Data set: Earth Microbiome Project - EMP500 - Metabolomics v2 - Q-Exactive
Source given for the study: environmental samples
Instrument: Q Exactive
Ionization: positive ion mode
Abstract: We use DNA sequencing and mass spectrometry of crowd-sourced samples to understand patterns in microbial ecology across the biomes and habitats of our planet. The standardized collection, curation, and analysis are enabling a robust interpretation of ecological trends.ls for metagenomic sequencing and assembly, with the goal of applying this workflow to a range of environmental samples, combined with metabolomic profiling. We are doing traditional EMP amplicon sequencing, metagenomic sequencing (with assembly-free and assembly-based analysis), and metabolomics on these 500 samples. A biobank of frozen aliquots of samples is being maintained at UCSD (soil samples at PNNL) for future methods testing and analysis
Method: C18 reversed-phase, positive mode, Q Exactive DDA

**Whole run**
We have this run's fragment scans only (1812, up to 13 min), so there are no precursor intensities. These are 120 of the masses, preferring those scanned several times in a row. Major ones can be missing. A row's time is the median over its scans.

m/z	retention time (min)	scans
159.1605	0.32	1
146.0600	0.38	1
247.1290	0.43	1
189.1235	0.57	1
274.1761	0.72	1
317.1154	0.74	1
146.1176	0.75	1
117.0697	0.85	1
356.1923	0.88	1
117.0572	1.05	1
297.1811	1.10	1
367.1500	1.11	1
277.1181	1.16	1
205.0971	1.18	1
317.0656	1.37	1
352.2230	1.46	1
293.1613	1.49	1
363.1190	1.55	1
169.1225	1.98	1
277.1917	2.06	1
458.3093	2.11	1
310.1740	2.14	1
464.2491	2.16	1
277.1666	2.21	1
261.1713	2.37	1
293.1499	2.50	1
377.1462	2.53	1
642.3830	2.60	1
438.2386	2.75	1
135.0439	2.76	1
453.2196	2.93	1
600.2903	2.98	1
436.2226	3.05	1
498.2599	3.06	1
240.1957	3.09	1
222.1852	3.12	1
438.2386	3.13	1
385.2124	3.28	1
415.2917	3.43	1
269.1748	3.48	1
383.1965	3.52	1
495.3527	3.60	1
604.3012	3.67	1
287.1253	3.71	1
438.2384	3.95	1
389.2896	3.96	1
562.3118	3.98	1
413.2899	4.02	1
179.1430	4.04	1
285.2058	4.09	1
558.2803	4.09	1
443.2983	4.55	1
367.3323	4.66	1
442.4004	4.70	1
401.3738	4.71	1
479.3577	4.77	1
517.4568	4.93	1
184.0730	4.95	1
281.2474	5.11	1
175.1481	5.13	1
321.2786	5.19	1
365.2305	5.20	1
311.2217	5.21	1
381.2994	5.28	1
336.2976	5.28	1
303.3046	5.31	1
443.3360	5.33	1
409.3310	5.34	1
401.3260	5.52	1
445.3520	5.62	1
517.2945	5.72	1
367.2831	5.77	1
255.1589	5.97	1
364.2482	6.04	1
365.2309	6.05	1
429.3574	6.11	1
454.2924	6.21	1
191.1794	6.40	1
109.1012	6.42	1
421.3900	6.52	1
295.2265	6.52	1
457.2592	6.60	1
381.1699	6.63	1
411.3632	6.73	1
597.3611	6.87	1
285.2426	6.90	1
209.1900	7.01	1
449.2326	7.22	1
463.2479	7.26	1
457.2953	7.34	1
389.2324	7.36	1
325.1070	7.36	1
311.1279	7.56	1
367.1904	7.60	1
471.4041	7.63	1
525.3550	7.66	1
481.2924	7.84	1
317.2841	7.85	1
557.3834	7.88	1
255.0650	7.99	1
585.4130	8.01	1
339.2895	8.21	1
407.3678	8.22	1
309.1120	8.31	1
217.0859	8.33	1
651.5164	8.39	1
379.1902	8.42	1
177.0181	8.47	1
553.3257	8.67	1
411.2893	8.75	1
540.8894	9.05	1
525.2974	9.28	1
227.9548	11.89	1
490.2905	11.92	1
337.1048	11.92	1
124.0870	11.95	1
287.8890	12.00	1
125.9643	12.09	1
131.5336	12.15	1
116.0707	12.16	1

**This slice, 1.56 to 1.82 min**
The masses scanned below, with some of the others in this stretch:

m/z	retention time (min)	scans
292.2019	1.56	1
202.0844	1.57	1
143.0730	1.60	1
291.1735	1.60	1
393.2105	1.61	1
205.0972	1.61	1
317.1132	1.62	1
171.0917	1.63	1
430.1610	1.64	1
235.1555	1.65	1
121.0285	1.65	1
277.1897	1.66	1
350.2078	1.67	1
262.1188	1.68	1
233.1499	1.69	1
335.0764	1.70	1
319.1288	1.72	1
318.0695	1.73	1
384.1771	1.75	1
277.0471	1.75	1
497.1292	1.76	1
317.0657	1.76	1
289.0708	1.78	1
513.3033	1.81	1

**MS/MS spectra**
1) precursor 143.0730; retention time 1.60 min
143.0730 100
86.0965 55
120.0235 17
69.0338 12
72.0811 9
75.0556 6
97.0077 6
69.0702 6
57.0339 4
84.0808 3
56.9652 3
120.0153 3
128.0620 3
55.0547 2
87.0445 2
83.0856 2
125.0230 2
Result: No confident match or formula.

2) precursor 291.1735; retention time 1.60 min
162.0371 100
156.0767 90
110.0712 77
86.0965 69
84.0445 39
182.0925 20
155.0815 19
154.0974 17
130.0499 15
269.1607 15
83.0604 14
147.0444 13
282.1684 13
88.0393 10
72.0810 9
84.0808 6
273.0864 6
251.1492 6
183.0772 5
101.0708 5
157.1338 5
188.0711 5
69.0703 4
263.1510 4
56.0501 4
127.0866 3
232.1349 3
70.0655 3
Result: Small ions: 130.0499 C5H8NO3+, 88.0393 C3H6NO2+, 86.0965 C5H12N+, 84.0808 C5H10N+, 84.0445 C4H6NO+, 83.0604 C4H7N2+, 72.0810 C4H10N+. Possible markers: 86.0965 (leucine or isoleucine immonium), 84.0445 (glutamate or glutamine fragment).

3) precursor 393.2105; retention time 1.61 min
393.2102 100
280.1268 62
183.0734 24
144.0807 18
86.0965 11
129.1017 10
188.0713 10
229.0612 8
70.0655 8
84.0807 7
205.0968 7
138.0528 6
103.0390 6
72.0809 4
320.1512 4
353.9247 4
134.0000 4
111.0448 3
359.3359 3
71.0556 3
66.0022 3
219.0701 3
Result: Best ion formula, uncertain: C17H30N4NaO5+. Confidence 0.69.
Peak assignments: 70.0655 = C4H8N+; 72.0809 = C4H10N+; 84.0807 = C5H10N+; 86.0965 = C5H12N+; 103.0390 = C4H7O3+; 111.0448 = C6H7O2+; 129.1017 = C6H13N2O+; 138.0528 = C5H9NNaO2+; 144.0807 = C10H10N+; 183.0734 = C6H12N2NaO3+; 188.0713 = C11H10NO2+; 205.0968 = C11H13N2O2+; 219.0701 = C4H12N4NaO5+; 280.1268 = C11H19N3NaO4+; 393.2102 = C17H30N4NaO5+ (precursor)

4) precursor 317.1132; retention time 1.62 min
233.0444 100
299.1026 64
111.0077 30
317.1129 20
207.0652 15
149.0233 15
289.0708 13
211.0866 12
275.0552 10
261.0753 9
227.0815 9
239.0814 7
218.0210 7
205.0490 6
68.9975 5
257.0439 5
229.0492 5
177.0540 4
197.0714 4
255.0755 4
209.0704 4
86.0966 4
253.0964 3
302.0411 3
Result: Best ion formula, uncertain: C16H17N2O5+. Confidence 0.58.
Peak assignments: 68.9975 = C3HO2+; 111.0077 = C5H3O3+; 149.0233 = C8H5O3+; 177.0540 = C10H9O3+; 205.0490 = C11H9O4+; 207.0652 = C11H11O4+; 211.0866 = C13H11N2O+; 227.0815 = C13H11N2O2+; 229.0492 = C13H9O4+; 233.0444 = C12H9O5+; 239.0814 = C14H11N2O2+; 257.0439 = C14H9O5+; 261.0753 = C14H13O5+; 299.1026 = C16H15N2O4+; 317.1129 = C16H17N2O5+ (precursor)

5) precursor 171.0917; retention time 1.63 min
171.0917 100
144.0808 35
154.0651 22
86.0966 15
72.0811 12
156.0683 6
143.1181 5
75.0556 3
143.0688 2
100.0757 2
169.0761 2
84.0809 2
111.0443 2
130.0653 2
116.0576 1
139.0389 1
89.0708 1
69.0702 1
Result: Composition C11H11N2+; not identified further. Confidence 0.99.
Peak assignments: 130.0653 = C9H8N+; 144.0808 = C10H10N+; 154.0651 = C11H8N+; 171.0917 = C11H11N2+ (precursor)

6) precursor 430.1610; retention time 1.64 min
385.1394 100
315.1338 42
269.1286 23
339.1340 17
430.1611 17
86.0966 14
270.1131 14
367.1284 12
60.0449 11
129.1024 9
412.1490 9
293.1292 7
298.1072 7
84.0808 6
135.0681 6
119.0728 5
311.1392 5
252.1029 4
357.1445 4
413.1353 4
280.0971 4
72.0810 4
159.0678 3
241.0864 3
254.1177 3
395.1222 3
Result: Tentatively NC1Cc2ccc(O)c(c2)Oc2ccc(cc2)CC(C(=O)O)NC(=O)C(CO)NC1=O or a related isomer (C21H23N3O7, [M+H]+). Confidence 0.53. Class: Carboxylic acids and derivatives.
Peak assignments: 60.0449 = C2H6NO+; 84.0808 = C5H10N+; 86.0966 = C5H12N+; 129.1024 = C6H13N2O+; 252.1029 = C16H14NO2+; 269.1286 = C16H17N2O2+; 270.1131 = C16H16NO3+; 293.1292 = C18H17N2O2+; 298.1072 = C17H16NO4+; 311.1392 = C18H19N2O3+; 315.1338 = C17H19N2O4+; 339.1340 = C19H19N2O4+; 357.1445 = C19H21N2O5+; 367.1284 = C20H19N2O5+; 385.1394 = C20H21N2O6+; 412.1490 = C21H22N3O6+; 413.1353 = C21H21N2O7+; 430.1611 = C21H24N3O7+ (precursor)

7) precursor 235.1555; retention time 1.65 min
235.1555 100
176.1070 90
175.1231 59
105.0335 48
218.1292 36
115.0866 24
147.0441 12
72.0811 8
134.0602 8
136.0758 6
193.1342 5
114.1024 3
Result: Composition C12H19N4O+; not identified further. Confidence 1.00. Class: Benzene and substituted derivatives.
Peak assignments: 72.0811 = C4H10N+; 105.0335 = C7H5O+; 115.0866 = C5H11N2O+; 134.0602 = C8H8NO+; 136.0758 = C8H10NO+; 175.1231 = C11H15N2+; 176.1070 = C11H14NO+; 193.1342 = C11H17N2O+; 218.1292 = C12H16N3O+; 235.1555 = C12H19N4O+ (precursor)

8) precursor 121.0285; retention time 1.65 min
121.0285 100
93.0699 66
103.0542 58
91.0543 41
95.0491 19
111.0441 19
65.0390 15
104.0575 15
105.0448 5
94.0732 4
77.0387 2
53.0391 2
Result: Composition C7H5O2+; not identified further.

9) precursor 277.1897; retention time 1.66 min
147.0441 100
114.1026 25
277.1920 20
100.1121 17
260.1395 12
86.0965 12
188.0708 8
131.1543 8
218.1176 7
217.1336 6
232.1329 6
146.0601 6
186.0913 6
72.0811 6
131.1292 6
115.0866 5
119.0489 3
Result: Small ions: 131.1543 C7H19N2+, 131.1292 C5H15N4+, 115.0866 C5H11N2O+, 114.1026 C5H12N3+, 100.1121 C6H14N+, 86.0965 C5H12N+, 72.0811 C4H10N+.

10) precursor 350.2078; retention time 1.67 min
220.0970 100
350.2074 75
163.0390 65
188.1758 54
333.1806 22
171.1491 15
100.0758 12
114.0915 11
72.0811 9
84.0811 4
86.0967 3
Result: C18H28N3O4+; most likely C18H27N3O4 as [M+H]+. No structure assigned. Confidence 0.99. Class: Phenols.
Chance of each structure for C18H27N3O4 [M+H]+: CC(=O)NCCCCNCCCNC(=O)C=Cc1ccc(O)c(O)c1 (in silico): 0.14; CC(=O)NCCCNCCCCNC(=O)C=Cc1ccc(O)c(O)c1 (in silico): 0.09; not listed: 0.77
Peak assignments: 72.0811 = C4H10N+; 84.0811 = C5H10N+; 100.0758 = C5H10NO+; 114.0915 = C6H12NO+; 163.0390 = C9H7O3+; 171.1491 = C9H19N2O+; 188.1758 = C9H22N3O+; 220.0970 = C12H14NO3+; 333.1806 = C18H25N2O4+; 350.2074 = C18H28N3O4+ (precursor)

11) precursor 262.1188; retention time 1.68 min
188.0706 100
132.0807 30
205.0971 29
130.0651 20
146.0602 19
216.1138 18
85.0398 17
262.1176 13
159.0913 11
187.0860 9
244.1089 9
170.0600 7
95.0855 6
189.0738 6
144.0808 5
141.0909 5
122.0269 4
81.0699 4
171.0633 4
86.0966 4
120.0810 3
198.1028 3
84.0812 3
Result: Tentatively Glycyl-tryptophan, NCC(=O)NC(Cc1c[nH]c2ccccc12)C(=O)O or a related isomer (C13H15N3O3, [M+H]+). Confidence 0.68. Class: Carboxylic acids and derivatives.
Peak assignments: 81.0699 = C6H9+; 85.0398 = C3H5N2O+; 95.0855 = C7H11+; 130.0651 = C9H8N+; 132.0807 = C9H10N+; 141.0909 = C8H13O2+; 144.0808 = C10H10N+; 146.0602 = C9H8NO+; 159.0913 = C10H11N2+; 170.0600 = C11H8NO+; 187.0860 = C11H11N2O+; 188.0706 = C11H10NO2+; 205.0971 = C11H13N2O2+; 216.1138 = C12H14N3O+; 244.1089 = C13H14N3O2+; 262.1176 = C13H16N3O3+ (precursor)

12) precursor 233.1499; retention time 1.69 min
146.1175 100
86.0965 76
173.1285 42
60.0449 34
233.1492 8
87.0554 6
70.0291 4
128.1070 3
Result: Level 3: related to the [M+H]+ ion of Serylleucine, CC(C)CC(NC(=O)C(N)CO)C(=O)O, with +CH2 (+14.0157 Da). Ion C10H21N2O4+, neutral C10H20N2O4. Reads as one more CH2 (methylated form or homolog). The formula is firmer than the structure.
Peak assignments: 60.0449 = C2H6NO+; 86.0965 = C5H12N+; 87.0554 = C3H7N2O+; 146.1175 = C7H16NO2+; 173.1285 = C8H17N2O2+; 233.1492 = C10H21N2O4+ (precursor)

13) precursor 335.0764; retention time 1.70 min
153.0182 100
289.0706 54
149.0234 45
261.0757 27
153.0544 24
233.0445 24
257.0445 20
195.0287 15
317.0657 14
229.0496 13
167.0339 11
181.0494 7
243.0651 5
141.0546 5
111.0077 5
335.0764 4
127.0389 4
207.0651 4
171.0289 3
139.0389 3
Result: Composition C16H15O8+; not identified further. Confidence 1.00. Class: Flavonoids.
Peak assignments: 111.0077 = C5H3O3+; 141.0546 = C7H9O3+; 149.0234 = C8H5O3+; 153.0182 = C7H5O4+; 153.0544 = C8H9O3+; 167.0339 = C8H7O4+; 181.0494 = C9H9O4+; 195.0287 = C9H7O5+; 229.0496 = C13H9O4+; 233.0445 = C12H9O5+; 243.0651 = C14H11O4+; 257.0445 = C14H9O5+; 261.0757 = C14H13O5+; 289.0706 = C15H13O6+; 317.0657 = C16H13O7+; 335.0764 = C16H15O8+ (precursor)

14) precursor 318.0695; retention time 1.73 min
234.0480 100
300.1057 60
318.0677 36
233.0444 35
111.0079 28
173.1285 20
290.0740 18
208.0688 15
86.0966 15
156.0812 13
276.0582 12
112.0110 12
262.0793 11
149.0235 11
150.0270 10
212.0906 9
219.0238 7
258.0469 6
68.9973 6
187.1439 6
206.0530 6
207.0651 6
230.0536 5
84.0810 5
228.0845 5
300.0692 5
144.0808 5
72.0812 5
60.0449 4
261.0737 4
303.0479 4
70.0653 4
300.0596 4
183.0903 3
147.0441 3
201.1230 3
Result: Precursor loses CO to 290.0740, C2H2O to 276.0582. Small ions: 111.0079 C5H3O3+, 86.0966 C5H12N+, 84.0810 C5H10N+.

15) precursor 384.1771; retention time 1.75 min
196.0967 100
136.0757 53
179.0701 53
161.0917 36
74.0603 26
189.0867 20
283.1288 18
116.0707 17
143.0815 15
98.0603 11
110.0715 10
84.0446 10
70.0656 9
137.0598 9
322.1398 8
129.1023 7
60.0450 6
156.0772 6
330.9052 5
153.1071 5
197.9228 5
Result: Best ion formula, uncertain: C17H26N3O7+. Confidence 0.76.
Peak assignments: 60.0450 = C2H6NO+; 70.0656 = C4H8N+; 74.0603 = C3H8NO+; 84.0446 = C4H6NO+; 98.0603 = C5H8NO+; 110.0715 = C5H8N3+; 116.0707 = C5H10NO2+; 129.1023 = C6H13N2O+; 136.0757 = C8H10NO+; 137.0598 = C8H9O2+; 143.0815 = C6H11N2O2+; 156.0772 = C6H10N3O2+; 161.0917 = C6H13N2O3+; 179.0701 = C10H11O3+; 189.0867 = C7H13N2O4+; 196.0967 = C10H14NO3+; 283.1288 = C13H19N2O5+; 322.1398 = C15H20N3O5+

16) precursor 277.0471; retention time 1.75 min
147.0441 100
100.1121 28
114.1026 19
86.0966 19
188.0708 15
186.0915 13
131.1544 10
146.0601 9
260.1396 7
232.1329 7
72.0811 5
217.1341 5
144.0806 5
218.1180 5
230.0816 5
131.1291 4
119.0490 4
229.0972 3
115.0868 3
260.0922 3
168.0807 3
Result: Small ions: 144.0806 C10H10N+, 86.0966 C5H12N+, 72.0811 C4H10N+.

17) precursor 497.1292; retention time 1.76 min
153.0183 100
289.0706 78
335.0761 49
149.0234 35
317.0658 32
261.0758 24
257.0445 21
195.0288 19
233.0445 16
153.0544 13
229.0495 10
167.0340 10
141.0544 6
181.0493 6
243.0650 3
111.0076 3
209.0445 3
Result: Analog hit: Taxifolin 7-glucoside | O=C1c2c(O)cc(OC3OC(CO)C(O)C(O)C3O)cc2OC(c2ccc(O)c(O)c2)C1O | [M+H]+ | delta +30.0106 | +CH2O. Formula C22H24O13, [M+H]+. The scaffold is a hypothesis.
Peak assignments: 141.0544 = C7H9O3+; 149.0234 = C8H5O3+; 153.0183 = C7H5O4+; 153.0544 = C8H9O3+; 167.0340 = C8H7O4+; 195.0288 = C9H7O5+; 243.0650 = C14H11O4+; 261.0758 = C14H13O5+; 289.0706 = C15H13O6+; 317.0658 = C16H13O7+; 335.0761 = C16H15O8+

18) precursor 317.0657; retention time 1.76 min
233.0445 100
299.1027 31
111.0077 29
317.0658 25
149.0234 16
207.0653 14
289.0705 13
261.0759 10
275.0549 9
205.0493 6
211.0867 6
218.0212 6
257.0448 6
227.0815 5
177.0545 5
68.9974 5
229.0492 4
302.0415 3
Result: Best ion formula, uncertain: C16H13O7+. Confidence 0.69.
Peak assignments: 68.9974 = C3HO2+; 111.0077 = C5H3O3+; 149.0234 = C8H5O3+; 177.0545 = C10H9O3+; 205.0493 = C11H9O4+; 229.0492 = C13H9O4+; 233.0445 = C12H9O5+; 257.0448 = C14H9O5+; 261.0759 = C14H13O5+; 275.0549 = C14H11O6+; 289.0705 = C15H13O6+; 317.0658 = C16H13O7+ (precursor)

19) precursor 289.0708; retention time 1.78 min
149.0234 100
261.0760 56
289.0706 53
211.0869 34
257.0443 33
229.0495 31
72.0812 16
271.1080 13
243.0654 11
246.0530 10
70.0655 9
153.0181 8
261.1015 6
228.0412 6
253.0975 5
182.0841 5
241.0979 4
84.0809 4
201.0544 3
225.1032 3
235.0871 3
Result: Composition C15H13O6+; not identified further. Confidence 0.99.
Peak assignments: 149.0234 = C8H5O3+; 153.0181 = C7H5O4+; 229.0495 = C13H9O4+; 243.0654 = C14H11O4+; 257.0443 = C14H9O5+; 261.0760 = C14H13O5+; 289.0706 = C15H13O6+ (precursor)

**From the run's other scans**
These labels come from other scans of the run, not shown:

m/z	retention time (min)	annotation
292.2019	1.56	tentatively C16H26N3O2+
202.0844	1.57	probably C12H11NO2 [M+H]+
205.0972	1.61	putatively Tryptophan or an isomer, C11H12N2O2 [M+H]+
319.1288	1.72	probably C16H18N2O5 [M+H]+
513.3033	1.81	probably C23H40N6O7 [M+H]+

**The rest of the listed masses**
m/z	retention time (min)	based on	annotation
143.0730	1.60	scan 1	unassigned
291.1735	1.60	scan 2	unassigned
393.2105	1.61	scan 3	tentatively C17H30N4NaO5+
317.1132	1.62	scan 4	tentatively C16H17N2O5+
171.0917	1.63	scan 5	C11H11N2+
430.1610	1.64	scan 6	tentatively NC1Cc2ccc(O)c(c2)Oc2ccc(cc2)CC(C(=O)O)NC(=O)C(CO)NC1=O or an isomer, C21H23N3O7 [M+H]+
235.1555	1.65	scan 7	C12H19N4O+
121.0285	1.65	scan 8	probably C7H5O2+
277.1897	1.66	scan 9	unassigned
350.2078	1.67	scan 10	probably C18H27N3O4 [M+H]+
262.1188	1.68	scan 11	tentatively Glycyl-tryptophan or an isomer, C13H15N3O3 [M+H]+
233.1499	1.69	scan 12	probably C10H20N2O4 [M+H]+
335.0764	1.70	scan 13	C16H15O8+
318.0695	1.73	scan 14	unassigned
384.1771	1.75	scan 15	tentatively C17H26N3O7+
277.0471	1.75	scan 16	unassigned
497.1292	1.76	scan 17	probably C22H24O13 [M+H]+
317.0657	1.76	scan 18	tentatively C16H13O7+
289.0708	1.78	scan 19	C15H13O6+